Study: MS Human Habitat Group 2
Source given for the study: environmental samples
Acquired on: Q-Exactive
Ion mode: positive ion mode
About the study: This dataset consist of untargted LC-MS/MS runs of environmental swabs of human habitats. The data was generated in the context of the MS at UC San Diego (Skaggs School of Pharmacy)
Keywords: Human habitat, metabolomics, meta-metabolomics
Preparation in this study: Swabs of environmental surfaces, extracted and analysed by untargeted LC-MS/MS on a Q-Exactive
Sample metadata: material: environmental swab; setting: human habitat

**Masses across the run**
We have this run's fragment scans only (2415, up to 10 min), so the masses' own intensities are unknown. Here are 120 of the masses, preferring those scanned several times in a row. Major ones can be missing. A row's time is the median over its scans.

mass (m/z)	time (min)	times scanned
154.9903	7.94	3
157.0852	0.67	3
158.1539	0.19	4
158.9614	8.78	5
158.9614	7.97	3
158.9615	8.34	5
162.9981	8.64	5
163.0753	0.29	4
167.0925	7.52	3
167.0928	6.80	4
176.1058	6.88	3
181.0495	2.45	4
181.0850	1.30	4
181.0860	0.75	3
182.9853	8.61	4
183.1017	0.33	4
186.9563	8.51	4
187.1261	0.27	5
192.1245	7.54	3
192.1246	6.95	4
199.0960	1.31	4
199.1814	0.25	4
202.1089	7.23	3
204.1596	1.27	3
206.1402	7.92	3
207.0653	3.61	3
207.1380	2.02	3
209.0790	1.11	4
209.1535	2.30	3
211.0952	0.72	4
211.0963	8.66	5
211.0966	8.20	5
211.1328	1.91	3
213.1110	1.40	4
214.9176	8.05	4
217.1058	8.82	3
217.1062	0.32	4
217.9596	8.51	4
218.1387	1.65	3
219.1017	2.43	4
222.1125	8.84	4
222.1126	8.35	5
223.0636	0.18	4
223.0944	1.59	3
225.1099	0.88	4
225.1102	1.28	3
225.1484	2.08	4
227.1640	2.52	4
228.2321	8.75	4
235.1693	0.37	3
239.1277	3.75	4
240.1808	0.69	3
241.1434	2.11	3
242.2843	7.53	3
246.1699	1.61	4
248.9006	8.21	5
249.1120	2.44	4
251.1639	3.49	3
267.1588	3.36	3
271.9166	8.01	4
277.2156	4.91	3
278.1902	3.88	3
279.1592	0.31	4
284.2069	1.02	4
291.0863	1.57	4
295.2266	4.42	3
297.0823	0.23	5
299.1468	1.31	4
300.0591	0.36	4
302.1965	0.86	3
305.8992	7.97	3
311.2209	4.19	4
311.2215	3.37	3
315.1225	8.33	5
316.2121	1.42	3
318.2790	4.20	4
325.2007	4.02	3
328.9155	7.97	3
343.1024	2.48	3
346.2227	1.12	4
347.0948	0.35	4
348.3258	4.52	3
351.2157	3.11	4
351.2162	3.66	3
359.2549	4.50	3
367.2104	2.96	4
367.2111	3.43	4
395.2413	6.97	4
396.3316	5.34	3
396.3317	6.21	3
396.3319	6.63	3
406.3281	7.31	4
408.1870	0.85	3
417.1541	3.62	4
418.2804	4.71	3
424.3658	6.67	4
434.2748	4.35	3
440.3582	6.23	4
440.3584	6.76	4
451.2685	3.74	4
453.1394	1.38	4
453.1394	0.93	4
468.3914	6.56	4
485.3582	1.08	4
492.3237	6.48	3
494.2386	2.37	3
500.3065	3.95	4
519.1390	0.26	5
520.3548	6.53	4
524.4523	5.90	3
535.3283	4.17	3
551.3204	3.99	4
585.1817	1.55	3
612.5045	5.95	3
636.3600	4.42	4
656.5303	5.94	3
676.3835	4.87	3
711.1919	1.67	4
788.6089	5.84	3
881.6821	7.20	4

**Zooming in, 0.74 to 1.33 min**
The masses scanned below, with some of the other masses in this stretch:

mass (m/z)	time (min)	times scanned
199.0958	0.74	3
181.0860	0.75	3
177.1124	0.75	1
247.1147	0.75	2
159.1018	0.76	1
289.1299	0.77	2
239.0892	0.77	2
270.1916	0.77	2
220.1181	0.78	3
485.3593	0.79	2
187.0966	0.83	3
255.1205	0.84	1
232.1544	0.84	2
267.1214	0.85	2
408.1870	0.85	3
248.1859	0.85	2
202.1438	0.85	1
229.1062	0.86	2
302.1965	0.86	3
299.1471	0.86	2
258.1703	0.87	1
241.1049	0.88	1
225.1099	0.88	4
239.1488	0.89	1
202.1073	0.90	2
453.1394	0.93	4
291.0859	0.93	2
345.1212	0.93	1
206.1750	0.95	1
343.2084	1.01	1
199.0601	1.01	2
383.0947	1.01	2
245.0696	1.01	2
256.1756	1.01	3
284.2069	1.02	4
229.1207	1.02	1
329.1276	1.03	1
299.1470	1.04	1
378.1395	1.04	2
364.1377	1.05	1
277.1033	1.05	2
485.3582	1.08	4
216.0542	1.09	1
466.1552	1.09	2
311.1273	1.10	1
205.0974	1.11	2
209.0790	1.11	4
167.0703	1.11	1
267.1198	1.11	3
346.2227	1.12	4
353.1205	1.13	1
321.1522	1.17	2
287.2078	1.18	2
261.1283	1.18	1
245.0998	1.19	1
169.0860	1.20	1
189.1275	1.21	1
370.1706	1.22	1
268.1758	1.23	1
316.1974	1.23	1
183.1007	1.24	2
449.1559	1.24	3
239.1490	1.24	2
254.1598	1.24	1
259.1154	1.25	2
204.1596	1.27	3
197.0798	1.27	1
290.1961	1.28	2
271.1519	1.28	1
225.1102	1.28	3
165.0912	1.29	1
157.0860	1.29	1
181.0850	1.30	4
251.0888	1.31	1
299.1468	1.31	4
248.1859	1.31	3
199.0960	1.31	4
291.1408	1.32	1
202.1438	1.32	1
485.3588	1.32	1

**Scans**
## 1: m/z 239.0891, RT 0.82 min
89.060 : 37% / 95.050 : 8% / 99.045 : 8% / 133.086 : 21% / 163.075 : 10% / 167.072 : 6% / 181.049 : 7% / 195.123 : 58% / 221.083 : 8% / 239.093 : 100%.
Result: Low-mass fragments fit 133.086 C6H13O3+, 99.045 C5H7O2+, 95.050 C6H7O+, 89.060 C4H9O2+.

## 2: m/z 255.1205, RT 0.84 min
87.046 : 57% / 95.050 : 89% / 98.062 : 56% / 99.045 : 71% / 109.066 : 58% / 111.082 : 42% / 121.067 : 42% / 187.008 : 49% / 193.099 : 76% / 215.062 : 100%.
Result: Low-mass fragments fit 99.045 C5H7O2+.

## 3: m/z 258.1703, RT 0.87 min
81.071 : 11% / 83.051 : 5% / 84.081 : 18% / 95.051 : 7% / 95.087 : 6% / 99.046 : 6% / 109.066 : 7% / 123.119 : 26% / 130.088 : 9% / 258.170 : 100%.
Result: Ion formula probably C13H24NO4+. A better scan would help confirm this.

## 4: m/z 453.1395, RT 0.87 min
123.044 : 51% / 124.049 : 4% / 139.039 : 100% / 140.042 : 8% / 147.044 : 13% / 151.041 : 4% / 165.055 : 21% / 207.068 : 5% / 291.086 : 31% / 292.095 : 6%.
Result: [M+H]+ of C21H24O11; a weak lead is Catechin 7-O-glucopyranoside, OCC1OC(Oc2cc(O)c3c(c2)OC(c2ccc(O)c(O)c2)C(O)C3)C(O)C(O)C1O or something close to it. Class: Flavonoids.
Peak formulas, by exact mass: m/z 123.044 C7H7O2+ | m/z 139.039 C7H7O3+ | m/z 147.044 C9H7O2+ | m/z 165.055 C9H9O3+ | m/z 291.086 C15H15O6+

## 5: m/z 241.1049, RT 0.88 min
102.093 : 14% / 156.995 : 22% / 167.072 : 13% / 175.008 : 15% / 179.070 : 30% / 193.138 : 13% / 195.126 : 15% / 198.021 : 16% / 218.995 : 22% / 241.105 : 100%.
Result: Ion formula probably C10H18NaO5+. May be an in-source fragment.

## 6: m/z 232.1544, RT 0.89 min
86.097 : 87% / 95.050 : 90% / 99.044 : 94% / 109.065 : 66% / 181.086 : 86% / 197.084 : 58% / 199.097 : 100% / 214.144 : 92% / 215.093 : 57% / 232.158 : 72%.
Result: Mass differences fit H2O to 214.144, C6H10O4 to 86.097. Candidate ion formulas, none certain: C11H22NO4+ 0.85. If right, neutral C11H21NO4, [M+H]+. Assuming C11H22NO4+: assigned product ions: 214.144 C11H20NO3+, 109.065 C7H9O+, 99.044 C5H7O2+, 95.050 C6H7O+, 86.097 C5H12N+.

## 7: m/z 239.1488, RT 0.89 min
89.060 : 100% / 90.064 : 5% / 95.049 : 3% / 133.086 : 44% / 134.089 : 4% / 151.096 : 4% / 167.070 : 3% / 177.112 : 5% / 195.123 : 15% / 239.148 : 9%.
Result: [M+H]+ of C10H22O6, probably pentaethylene glycol, OCCOCCOCCOCCOCCO.
Candidates for C10H22O6 [M+H]+, with the chance of each: pentaethylene glycol, OCCOCCOCCOCCOCCO (0.78) | other (0.22)
Peak formulas, by exact mass: m/z 89.060 C4H9O2+ (piece *CCOCCO) | m/z 133.086 C6H13O3+ (piece *CCOCCOCCO) | m/z 177.112 C8H17O4+ (piece *CCOCCOCCOCCO) | m/z 195.123 C8H19O5+ | m/z 239.148 C10H23O6+ precursor

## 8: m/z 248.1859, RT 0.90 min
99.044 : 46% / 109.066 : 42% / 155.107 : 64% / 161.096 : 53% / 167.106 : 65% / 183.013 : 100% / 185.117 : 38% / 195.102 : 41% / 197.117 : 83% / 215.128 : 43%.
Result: Likely formula C12H22O4 ([M+NH4]+, ion C12H26NO4+). Some main peaks are unassigned, so the spectrum may be mixed.

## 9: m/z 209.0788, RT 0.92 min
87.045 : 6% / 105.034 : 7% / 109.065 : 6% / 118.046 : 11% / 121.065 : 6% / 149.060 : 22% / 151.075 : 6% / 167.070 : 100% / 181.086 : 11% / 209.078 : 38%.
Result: Likely formula C9H14O4 ([M+Na]+, ion C9H14NaO4+). This ion alone may not settle the call.
Peak formulas, by exact mass: m/z 87.045 C4H7O2+ | m/z 105.034 C7H5O+ | m/z 109.065 C7H9O+ | m/z 121.065 C8H9O+ | m/z 149.060 C9H9O2+ | m/z 151.075 C9H11O2+ | m/z 167.070 C9H11O3+ | m/z 209.078 C9H14NaO4+ precursor

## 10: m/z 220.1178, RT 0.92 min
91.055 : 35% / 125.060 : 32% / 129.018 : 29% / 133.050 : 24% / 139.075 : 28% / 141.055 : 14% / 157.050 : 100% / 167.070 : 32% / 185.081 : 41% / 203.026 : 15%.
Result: Composition C9H18NO5+; not identified further. A better scan would help confirm this.
Peak formulas, by exact mass: m/z 91.055 C7H7+ | m/z 125.060 C7H9O2+ | m/z 133.050 C5H9O4+ | m/z 139.075 C8H11O2+ | m/z 141.055 C7H9O3+ | m/z 157.050 C7H9O4+ | m/z 167.070 C9H11O3+ | m/z 185.081 C9H13O4+

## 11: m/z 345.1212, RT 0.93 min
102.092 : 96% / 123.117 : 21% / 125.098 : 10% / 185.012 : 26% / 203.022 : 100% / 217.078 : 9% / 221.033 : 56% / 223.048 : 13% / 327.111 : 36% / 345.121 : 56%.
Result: Mass differences fit H2O to 327.111. Low-mass fragments fit 123.117 C9H15+, 102.092 C5H12NO+.

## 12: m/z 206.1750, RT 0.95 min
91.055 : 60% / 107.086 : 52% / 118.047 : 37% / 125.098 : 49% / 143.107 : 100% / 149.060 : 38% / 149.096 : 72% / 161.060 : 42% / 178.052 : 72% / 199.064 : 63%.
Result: Likely formula C10H20O3 ([M+NH4]+, ion C10H24NO3+). Some main peaks are unassigned, so the spectrum may be mixed.

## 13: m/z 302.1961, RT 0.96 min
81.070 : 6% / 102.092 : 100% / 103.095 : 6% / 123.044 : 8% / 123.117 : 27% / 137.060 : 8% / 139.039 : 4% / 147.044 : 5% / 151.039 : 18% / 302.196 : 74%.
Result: [M+H]+ of C15H27NO5, probably CC1(C)CC(OC(=O)CCC(=O)O)CC(C)(C)N1CCO.
Candidates for C15H27NO5 [M+H]+, with the chance of each: CC1(C)CC(OC(=O)CCC(=O)O)CC(C)(C)N1CCO (0.71) | other (0.29)
Peak formulas, by exact mass: m/z 81.070 C6H9+ | m/z 102.092 C5H12NO+ | m/z 123.044 C7H7O2+ | m/z 123.117 C9H15+ | m/z 137.060 C8H9O2+ | m/z 139.039 C7H7O3+ | m/z 147.044 C9H7O2+ | m/z 151.039 C8H7O3+ | m/z 302.196 C15H28NO5+ precursor

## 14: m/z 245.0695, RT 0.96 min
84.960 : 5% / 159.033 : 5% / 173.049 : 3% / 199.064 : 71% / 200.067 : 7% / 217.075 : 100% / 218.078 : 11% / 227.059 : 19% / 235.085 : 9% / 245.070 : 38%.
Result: Likely metal adduct ion.

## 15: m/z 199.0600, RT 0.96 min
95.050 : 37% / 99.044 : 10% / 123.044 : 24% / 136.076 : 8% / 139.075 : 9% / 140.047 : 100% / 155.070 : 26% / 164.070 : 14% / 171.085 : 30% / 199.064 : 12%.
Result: [M+H]+ of C9H10O5; a weak lead is Syringic acid, COc1cc(C(=O)O)cc(OC)c1O or something close to it. Class: Benzene and substituted derivatives.
Candidates for C9H10O5 [M+H]+, with the chance of each: Syringic acid, COc1cc(C(=O)O)cc(OC)c1O (0.25) | 3-Hydroxy-4,5-dimethoxybenzoic acid, COc1cc(C(=O)O)cc(O)c1OC (0.16) | other (0.59)
Peak formulas, by exact mass: m/z 95.050 C6H7O+ | m/z 99.044 C5H7O2+ | m/z 123.044 C7H7O2+ | m/z 140.047 C7H8O3+• | m/z 155.070 C8H11O3+

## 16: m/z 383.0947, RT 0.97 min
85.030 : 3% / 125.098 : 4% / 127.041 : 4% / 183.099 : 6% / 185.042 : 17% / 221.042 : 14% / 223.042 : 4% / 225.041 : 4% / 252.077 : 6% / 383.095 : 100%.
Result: Likely formula C15H20O10 ([M+Na]+, ion C15H20NaO10+).
Candidates for C15H20O10 [M+Na]+, with the chance of each: Benzoic acid + 1O, 2MeO, O-Hex, COc1cc(C(=O)OC2OC(CO)C(O)C(O)C2O)cc(OC)c1O (0.10) | Glucosyringic acid, COc1cc(C(=O)O)cc(OC)c1OC1OC(CO)C(O)C(O)C1O (0.07) | other (0.83)
Peak formulas, by exact mass: m/z 183.099 C8H16NaO3+ | m/z 185.042 C6H10NaO5+ | m/z 221.042 C9H10NaO5+ | m/z 223.042 C5H12NaO8+ | m/z 383.095 C15H20NaO10+ precursor

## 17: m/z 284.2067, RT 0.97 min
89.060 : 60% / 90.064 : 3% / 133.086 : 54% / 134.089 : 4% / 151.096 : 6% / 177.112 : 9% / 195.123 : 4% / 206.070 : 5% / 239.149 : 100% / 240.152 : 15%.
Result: [M+NH4]+ of C12H26O6; best candidate, uncertain: 3,6,9,12,15-Pentaoxaheptadecan-1-ol, CCOCCOCCOCCOCCOCCO. Class: Organooxygen compounds.
Candidates for C12H26O6 [M+NH4]+, with the chance of each: 3,6,9,12,15-Pentaoxaheptadecan-1-ol, CCOCCOCCOCCOCCOCCO (0.55) | other (0.45)
Peak formulas, by exact mass: m/z 89.060 C4H9O2+ | m/z 133.086 C6H13O3+ | m/z 151.096 C6H15O4+ | m/z 239.149 C10H23O6+

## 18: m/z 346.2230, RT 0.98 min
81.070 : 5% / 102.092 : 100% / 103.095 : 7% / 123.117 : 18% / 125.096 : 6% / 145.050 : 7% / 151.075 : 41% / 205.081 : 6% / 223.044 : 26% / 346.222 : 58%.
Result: Ion formula probably C17H32NO6+. A better scan would help confirm this.
Candidates for C17H31NO6 [M+H]+, with the chance of each: CC1(C)CC(OC(=O)CCC(=O)OCCO)CC(C)(C)N1CCO (in silico) (0.10) | CC1(C)CC(OCCOC(=O)CCC(=O)O)CC(C)(C)N1CCO (in silico) (0.03) | other (0.87)
Peak formulas, by exact mass: m/z 81.070 C6H9+ | m/z 102.092 C5H12NO+ | m/z 123.117 C9H15+ | m/z 125.096 C8H13O+ | m/z 145.050 C6H9O4+ | m/z 151.075 C9H11O2+ | m/z 346.222 C17H32NO6+ precursor

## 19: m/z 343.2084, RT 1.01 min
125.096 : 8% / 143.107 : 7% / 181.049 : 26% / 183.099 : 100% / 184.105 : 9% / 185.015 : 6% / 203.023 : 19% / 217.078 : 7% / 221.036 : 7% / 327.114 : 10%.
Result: Ion formula probably C16H32NaO6+.
Peak formulas, by exact mass: m/z 125.096 C8H13O+ | m/z 143.107 C8H15O2+ | m/z 183.099 C8H16NaO3+

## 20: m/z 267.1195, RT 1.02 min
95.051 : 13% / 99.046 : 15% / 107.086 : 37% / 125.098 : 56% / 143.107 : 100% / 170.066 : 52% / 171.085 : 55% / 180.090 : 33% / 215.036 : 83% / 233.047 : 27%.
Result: Low-mass fragments fit 143.107 C8H15O2+, 107.086 C8H11+.

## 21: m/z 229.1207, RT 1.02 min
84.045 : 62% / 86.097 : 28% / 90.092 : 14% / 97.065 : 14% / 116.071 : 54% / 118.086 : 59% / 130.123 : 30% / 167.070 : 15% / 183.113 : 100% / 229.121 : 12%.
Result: Low-mass fragments fit 97.065 C6H9O+, 90.092 C4H12NO+, 86.097 C5H12N+, 84.045 C4H6NO+.

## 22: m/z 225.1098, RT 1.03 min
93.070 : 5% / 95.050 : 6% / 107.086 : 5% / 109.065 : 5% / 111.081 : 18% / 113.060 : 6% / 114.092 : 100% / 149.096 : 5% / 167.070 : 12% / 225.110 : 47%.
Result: Ion formula probably C10H18NaO4+. Some main peaks are unassigned, so the spectrum may be mixed.

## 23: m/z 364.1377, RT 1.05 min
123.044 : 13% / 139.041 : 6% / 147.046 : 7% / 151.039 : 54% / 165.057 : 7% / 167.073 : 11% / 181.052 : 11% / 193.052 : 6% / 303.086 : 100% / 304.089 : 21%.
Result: Ion formula probably C18H22NO7+.
Peak formulas, by exact mass: m/z 123.044 C7H7O2+ | m/z 151.039 C8H7O3+ | m/z 167.073 C12H9N+• | m/z 181.052 C12H7NO+• | m/z 303.086 C16H15O6+

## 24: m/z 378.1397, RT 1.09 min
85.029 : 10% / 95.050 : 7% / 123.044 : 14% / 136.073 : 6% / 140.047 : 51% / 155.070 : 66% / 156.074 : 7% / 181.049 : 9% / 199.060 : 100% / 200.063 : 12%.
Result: Appears at about the same time as scan 16, and the two masses fit one molecule, C15H20O10, as [M+Na]+ there and [M+NH4]+ here. Glucosyringic acid, COc1cc(C(=O)O)cc(OC)c1OC1OC(CO)C(O)C(O)C1O or a close isomer (C15H20O10, [M+NH4]+). Class: Tannins.
Candidates for C15H20O10 [M+NH4]+, with the chance of each: Glucosyringic acid, COc1cc(C(=O)O)cc(OC)c1OC1OC(CO)C(O)C(O)C1O (0.40) | Benzoic acid + 1O, 2MeO, O-Hex, COc1cc(C(=O)OC2OC(CO)C(O)C(O)C2O)cc(OC)c1O (0.12) | other (0.48)
Peak formulas, by exact mass: m/z 85.029 C4H5O2+ | m/z 95.050 C6H7O+ | m/z 123.044 C7H7O2+ | m/z 140.047 C7H8O3+• | m/z 155.070 C8H11O3+ | m/z 181.049 C9H9O4+ | m/z 199.060 C9H11O5+

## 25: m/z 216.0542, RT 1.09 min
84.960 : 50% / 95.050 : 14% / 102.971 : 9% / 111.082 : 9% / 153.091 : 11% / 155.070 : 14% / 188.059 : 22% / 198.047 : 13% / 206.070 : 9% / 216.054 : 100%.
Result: Mass differences fit CO to 188.059. Low-mass fragments fit 155.070 C8H11O3+, 95.050 C6H7O+.

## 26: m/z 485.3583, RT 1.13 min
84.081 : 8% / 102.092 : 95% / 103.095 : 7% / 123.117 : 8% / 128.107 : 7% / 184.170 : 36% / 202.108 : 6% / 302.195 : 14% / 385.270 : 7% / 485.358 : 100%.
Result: Likely formula C26H48N2O6 ([M+H]+, ion C26H49N2O6+). Class: Piperidines.
Candidates for C26H48N2O6 [M+H]+, with the chance of each: CC1(C)CC(OC(=O)CCC(=O)OC2CC(C)(C)N(CCO)C(C)(C)C2)CC(C)(C)N1CCO (0.49) | CCON1C(C)(C)CC(OC(=O)CCC(=O)OC2CC(C)(C)N(OCC)C(C)(C)C2)CC1(C)C (0.05) | other (0.46)
Peak formulas, by exact mass: m/z 84.081 C5H10N+ | m/z 102.092 C5H12NO+ | m/z 123.117 C9H15+ | m/z 128.107 C7H14NO+ | m/z 184.170 C11H22NO+ | m/z 202.108 C9H16NO4+ | m/z 302.195 C15H28NO5+ | m/z 385.270 C20H37N2O5+ | m/z 485.358 C26H49N2O6+ precursor

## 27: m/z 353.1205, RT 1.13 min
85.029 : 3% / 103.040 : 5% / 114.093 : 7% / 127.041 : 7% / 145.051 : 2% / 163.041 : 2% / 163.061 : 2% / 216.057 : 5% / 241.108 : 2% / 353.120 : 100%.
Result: Ion formula probably C15H22NaO8+. This ion alone may not settle the call.

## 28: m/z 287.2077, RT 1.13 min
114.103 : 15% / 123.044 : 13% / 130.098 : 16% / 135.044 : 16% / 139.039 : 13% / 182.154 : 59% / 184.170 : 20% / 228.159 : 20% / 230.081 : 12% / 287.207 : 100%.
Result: Ion formula probably C13H27N4O3+.
Peak formulas, by exact mass: m/z 114.103 C5H12N3+ | m/z 123.044 C7H7O2+ | m/z 130.098 C5H12N3O+ | m/z 135.044 C8H7O2+ | m/z 139.039 C7H7O3+ | m/z 182.154 C11H20NO+ | m/z 184.170 C11H22NO+ | m/z 228.159 C12H22NO3+ | m/z 287.207 C13H27N4O3+ precursor

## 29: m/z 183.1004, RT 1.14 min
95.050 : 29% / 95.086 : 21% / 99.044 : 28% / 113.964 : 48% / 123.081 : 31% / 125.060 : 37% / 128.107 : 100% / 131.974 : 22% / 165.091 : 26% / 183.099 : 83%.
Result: Mass differences fit H2O to 165.091. Low-mass fragments fit 125.060 C7H9O2+, 99.044 C5H7O2+, 95.086 C7H11+, 95.050 C6H7O+.

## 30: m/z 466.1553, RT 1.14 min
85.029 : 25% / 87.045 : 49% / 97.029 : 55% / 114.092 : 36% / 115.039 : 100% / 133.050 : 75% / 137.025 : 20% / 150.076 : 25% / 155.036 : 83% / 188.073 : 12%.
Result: Low-mass fragments fit 115.039 C5H7O3+, 114.092 C6H12NO+, 97.029 C5H5O2+, 85.029 C4H5O2+.

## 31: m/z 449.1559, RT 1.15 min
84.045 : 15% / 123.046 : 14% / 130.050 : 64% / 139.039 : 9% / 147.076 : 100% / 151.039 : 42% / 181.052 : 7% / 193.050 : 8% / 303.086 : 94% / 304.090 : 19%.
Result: Likely formula C21H24N2O9 ([M+H]+, ion C21H25N2O9+).
Candidates for C21H24N2O9 [M+H]+, with the chance of each: NC(=O)CCC(NCc1c(O)cc(O)c2c1OC(c1ccc(O)c(O)c1)C(O)C2)C(=O)O (in silico) (0.15) | other (0.85)
Peak formulas, by exact mass: m/z 84.045 C4H6NO+ | m/z 130.050 C5H8NO3+ | m/z 139.039 C7H7O3+ | m/z 147.076 C5H11N2O3+ | m/z 151.039 C8H7O3+ | m/z 193.050 C10H9O4+ | m/z 303.086 C16H15O6+

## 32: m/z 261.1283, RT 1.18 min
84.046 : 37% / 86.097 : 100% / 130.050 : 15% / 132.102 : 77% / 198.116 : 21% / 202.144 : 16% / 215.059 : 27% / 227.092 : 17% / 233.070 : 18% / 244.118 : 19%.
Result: Low-mass fragments fit 132.102 C6H14NO2+, 130.050 C5H8NO3+, 86.097 C5H12N+.

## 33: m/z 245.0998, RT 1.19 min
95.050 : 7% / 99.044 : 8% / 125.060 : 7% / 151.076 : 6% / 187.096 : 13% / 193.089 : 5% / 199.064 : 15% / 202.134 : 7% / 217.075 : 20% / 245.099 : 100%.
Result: Ion formula probably C9H18NaO6+. This ion alone may not settle the call.

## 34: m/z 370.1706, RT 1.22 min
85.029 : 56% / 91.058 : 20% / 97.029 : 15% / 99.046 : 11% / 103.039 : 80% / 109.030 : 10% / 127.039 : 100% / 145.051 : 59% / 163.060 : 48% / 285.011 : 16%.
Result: Composition C14H28NO10+; not identified further. Class: Saccharolipids. A better scan would help confirm this.
Peak formulas, by exact mass: m/z 85.029 C4H5O2+ | m/z 97.029 C5H5O2+ | m/z 103.039 C4H7O3+ | m/z 127.039 C6H7O3+ | m/z 163.060 C6H11O5+

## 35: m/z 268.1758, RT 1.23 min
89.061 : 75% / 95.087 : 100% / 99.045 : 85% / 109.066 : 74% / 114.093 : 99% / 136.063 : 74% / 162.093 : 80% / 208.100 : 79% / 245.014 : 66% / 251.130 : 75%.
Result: Ion formula probably C11H26NO6+. A better scan would help confirm this.

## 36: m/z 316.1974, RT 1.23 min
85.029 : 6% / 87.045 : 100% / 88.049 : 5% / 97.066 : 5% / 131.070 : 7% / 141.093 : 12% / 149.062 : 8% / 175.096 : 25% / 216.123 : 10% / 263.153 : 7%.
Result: Low-mass fragments fit 87.045 C4H7O2+, 85.029 C4H5O2+.

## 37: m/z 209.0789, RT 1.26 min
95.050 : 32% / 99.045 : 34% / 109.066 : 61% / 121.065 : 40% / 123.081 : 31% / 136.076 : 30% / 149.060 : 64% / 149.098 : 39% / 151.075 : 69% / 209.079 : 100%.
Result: Low-mass fragments fit 136.076 C8H10NO+, 99.045 C5H7O2+, 95.050 C6H7O+.

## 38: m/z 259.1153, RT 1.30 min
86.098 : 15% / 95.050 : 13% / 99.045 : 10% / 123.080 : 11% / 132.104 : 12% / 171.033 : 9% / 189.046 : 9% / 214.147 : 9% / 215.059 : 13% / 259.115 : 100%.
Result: Low-mass fragments fit 95.050 C6H7O+.

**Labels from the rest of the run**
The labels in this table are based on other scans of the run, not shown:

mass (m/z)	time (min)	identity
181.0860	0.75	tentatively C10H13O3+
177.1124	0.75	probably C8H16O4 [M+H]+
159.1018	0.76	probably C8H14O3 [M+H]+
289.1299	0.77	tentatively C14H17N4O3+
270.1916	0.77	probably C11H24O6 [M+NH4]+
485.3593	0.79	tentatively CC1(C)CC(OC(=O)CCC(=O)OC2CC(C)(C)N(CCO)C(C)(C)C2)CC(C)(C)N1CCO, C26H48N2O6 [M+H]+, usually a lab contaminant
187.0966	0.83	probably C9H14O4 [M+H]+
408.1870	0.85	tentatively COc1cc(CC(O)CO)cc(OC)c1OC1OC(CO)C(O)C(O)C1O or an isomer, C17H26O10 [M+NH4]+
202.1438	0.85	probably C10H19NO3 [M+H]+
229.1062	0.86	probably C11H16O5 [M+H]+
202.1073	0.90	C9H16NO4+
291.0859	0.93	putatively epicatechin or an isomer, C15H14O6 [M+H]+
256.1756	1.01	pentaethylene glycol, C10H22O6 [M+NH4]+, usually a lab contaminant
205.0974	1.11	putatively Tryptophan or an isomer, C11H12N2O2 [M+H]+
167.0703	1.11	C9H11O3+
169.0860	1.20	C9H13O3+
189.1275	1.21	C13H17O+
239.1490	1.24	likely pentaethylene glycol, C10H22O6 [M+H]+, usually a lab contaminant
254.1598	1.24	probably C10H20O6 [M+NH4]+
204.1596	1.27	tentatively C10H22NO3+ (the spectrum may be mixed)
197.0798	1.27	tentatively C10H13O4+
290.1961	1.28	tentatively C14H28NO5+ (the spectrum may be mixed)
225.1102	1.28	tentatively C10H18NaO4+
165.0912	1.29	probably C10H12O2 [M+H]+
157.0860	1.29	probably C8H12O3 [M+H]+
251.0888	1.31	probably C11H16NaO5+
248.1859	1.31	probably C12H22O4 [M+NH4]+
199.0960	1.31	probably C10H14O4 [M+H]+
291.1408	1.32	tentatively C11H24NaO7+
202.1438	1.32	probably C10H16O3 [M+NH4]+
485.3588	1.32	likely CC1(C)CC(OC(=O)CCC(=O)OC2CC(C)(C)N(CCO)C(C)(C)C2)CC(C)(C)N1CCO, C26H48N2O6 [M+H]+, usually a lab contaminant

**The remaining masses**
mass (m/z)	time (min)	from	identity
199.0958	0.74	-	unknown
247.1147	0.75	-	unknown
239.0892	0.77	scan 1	unknown
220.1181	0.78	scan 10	probably C9H18NO5+
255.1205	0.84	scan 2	unknown
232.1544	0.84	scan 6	unknown
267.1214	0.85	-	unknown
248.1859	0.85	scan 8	probably C12H22O4 [M+NH4]+ (the spectrum may be mixed)
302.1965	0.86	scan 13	likely CC1(C)CC(OC(=O)CCC(=O)O)CC(C)(C)N1CCO, C15H27NO5 [M+H]+, usually a lab contaminant
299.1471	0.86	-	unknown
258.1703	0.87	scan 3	tentatively C13H24NO4+
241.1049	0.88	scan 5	tentatively C10H18NaO5+
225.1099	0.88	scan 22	tentatively C10H18NaO4+ (the spectrum may be mixed)
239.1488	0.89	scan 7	likely pentaethylene glycol, C10H22O6 [M+H]+, usually a lab contaminant
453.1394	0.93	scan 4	tentatively Catechin 7-O-glucopyranoside or an isomer, C21H24O11 [M+H]+
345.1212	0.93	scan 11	unknown
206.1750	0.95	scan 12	probably C10H20O3 [M+NH4]+ (the spectrum may be mixed)
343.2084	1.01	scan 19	tentatively C16H32NaO6+
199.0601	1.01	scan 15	tentatively Syringic acid or an isomer, C9H10O5 [M+H]+
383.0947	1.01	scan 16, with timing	probably [M+Na]+ of the molecule that gives 378.1395 (Glucosyringic acid or an isomer)
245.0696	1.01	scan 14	probably a metal adduct ion
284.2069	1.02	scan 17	tentatively 3,6,9,12,15-Pentaoxaheptadecan-1-ol, C12H26O6 [M+NH4]+, usually a lab contaminant
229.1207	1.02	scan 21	unknown
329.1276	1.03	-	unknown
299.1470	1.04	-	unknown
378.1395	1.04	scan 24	Glucosyringic acid or an isomer, C15H20O10 [M+NH4]+
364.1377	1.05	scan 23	tentatively C18H22NO7+
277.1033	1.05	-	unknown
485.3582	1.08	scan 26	probably C26H48N2O6 [M+H]+
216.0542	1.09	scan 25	unknown
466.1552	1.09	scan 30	unknown
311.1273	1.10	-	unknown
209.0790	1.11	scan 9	probably C9H14O4 [M+Na]+
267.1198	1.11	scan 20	unknown
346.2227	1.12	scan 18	tentatively C17H32NO6+
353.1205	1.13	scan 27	tentatively C15H22NaO8+
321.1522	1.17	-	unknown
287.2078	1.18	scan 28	tentatively C13H27N4O3+
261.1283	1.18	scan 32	unknown
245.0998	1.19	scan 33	tentatively C9H18NaO6+
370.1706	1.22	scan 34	probably C14H28NO10+
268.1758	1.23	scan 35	tentatively C11H26NO6+
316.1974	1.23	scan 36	unknown
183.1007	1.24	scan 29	unknown
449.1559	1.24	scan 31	probably C21H24N2O9 [M+H]+
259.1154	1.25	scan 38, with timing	probably [M+Na]+ of the molecule that gives 254.1598 (C10H20O6)
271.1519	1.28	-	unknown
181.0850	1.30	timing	probably [M+H-H2O]+ of the molecule that gives 199.0960 (C10H14O4)
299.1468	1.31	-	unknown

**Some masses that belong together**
- At 1.04 min, 2 masses probably come from one molecule, Glucosyringic acid or an isomer (C15H20O10): 378.1395 [M+NH4]+ and 383.0947 [M+Na]+.
- At 1.24 min, 2 masses probably come from one molecule, C10H20O6: 254.1598 [M+NH4]+ and 259.1154 [M+Na]+.
- At 1.31 min, 2 masses probably come from one molecule, C10H14O4: 199.0960 [M+H]+ and 181.0850 [M+H-H2O]+.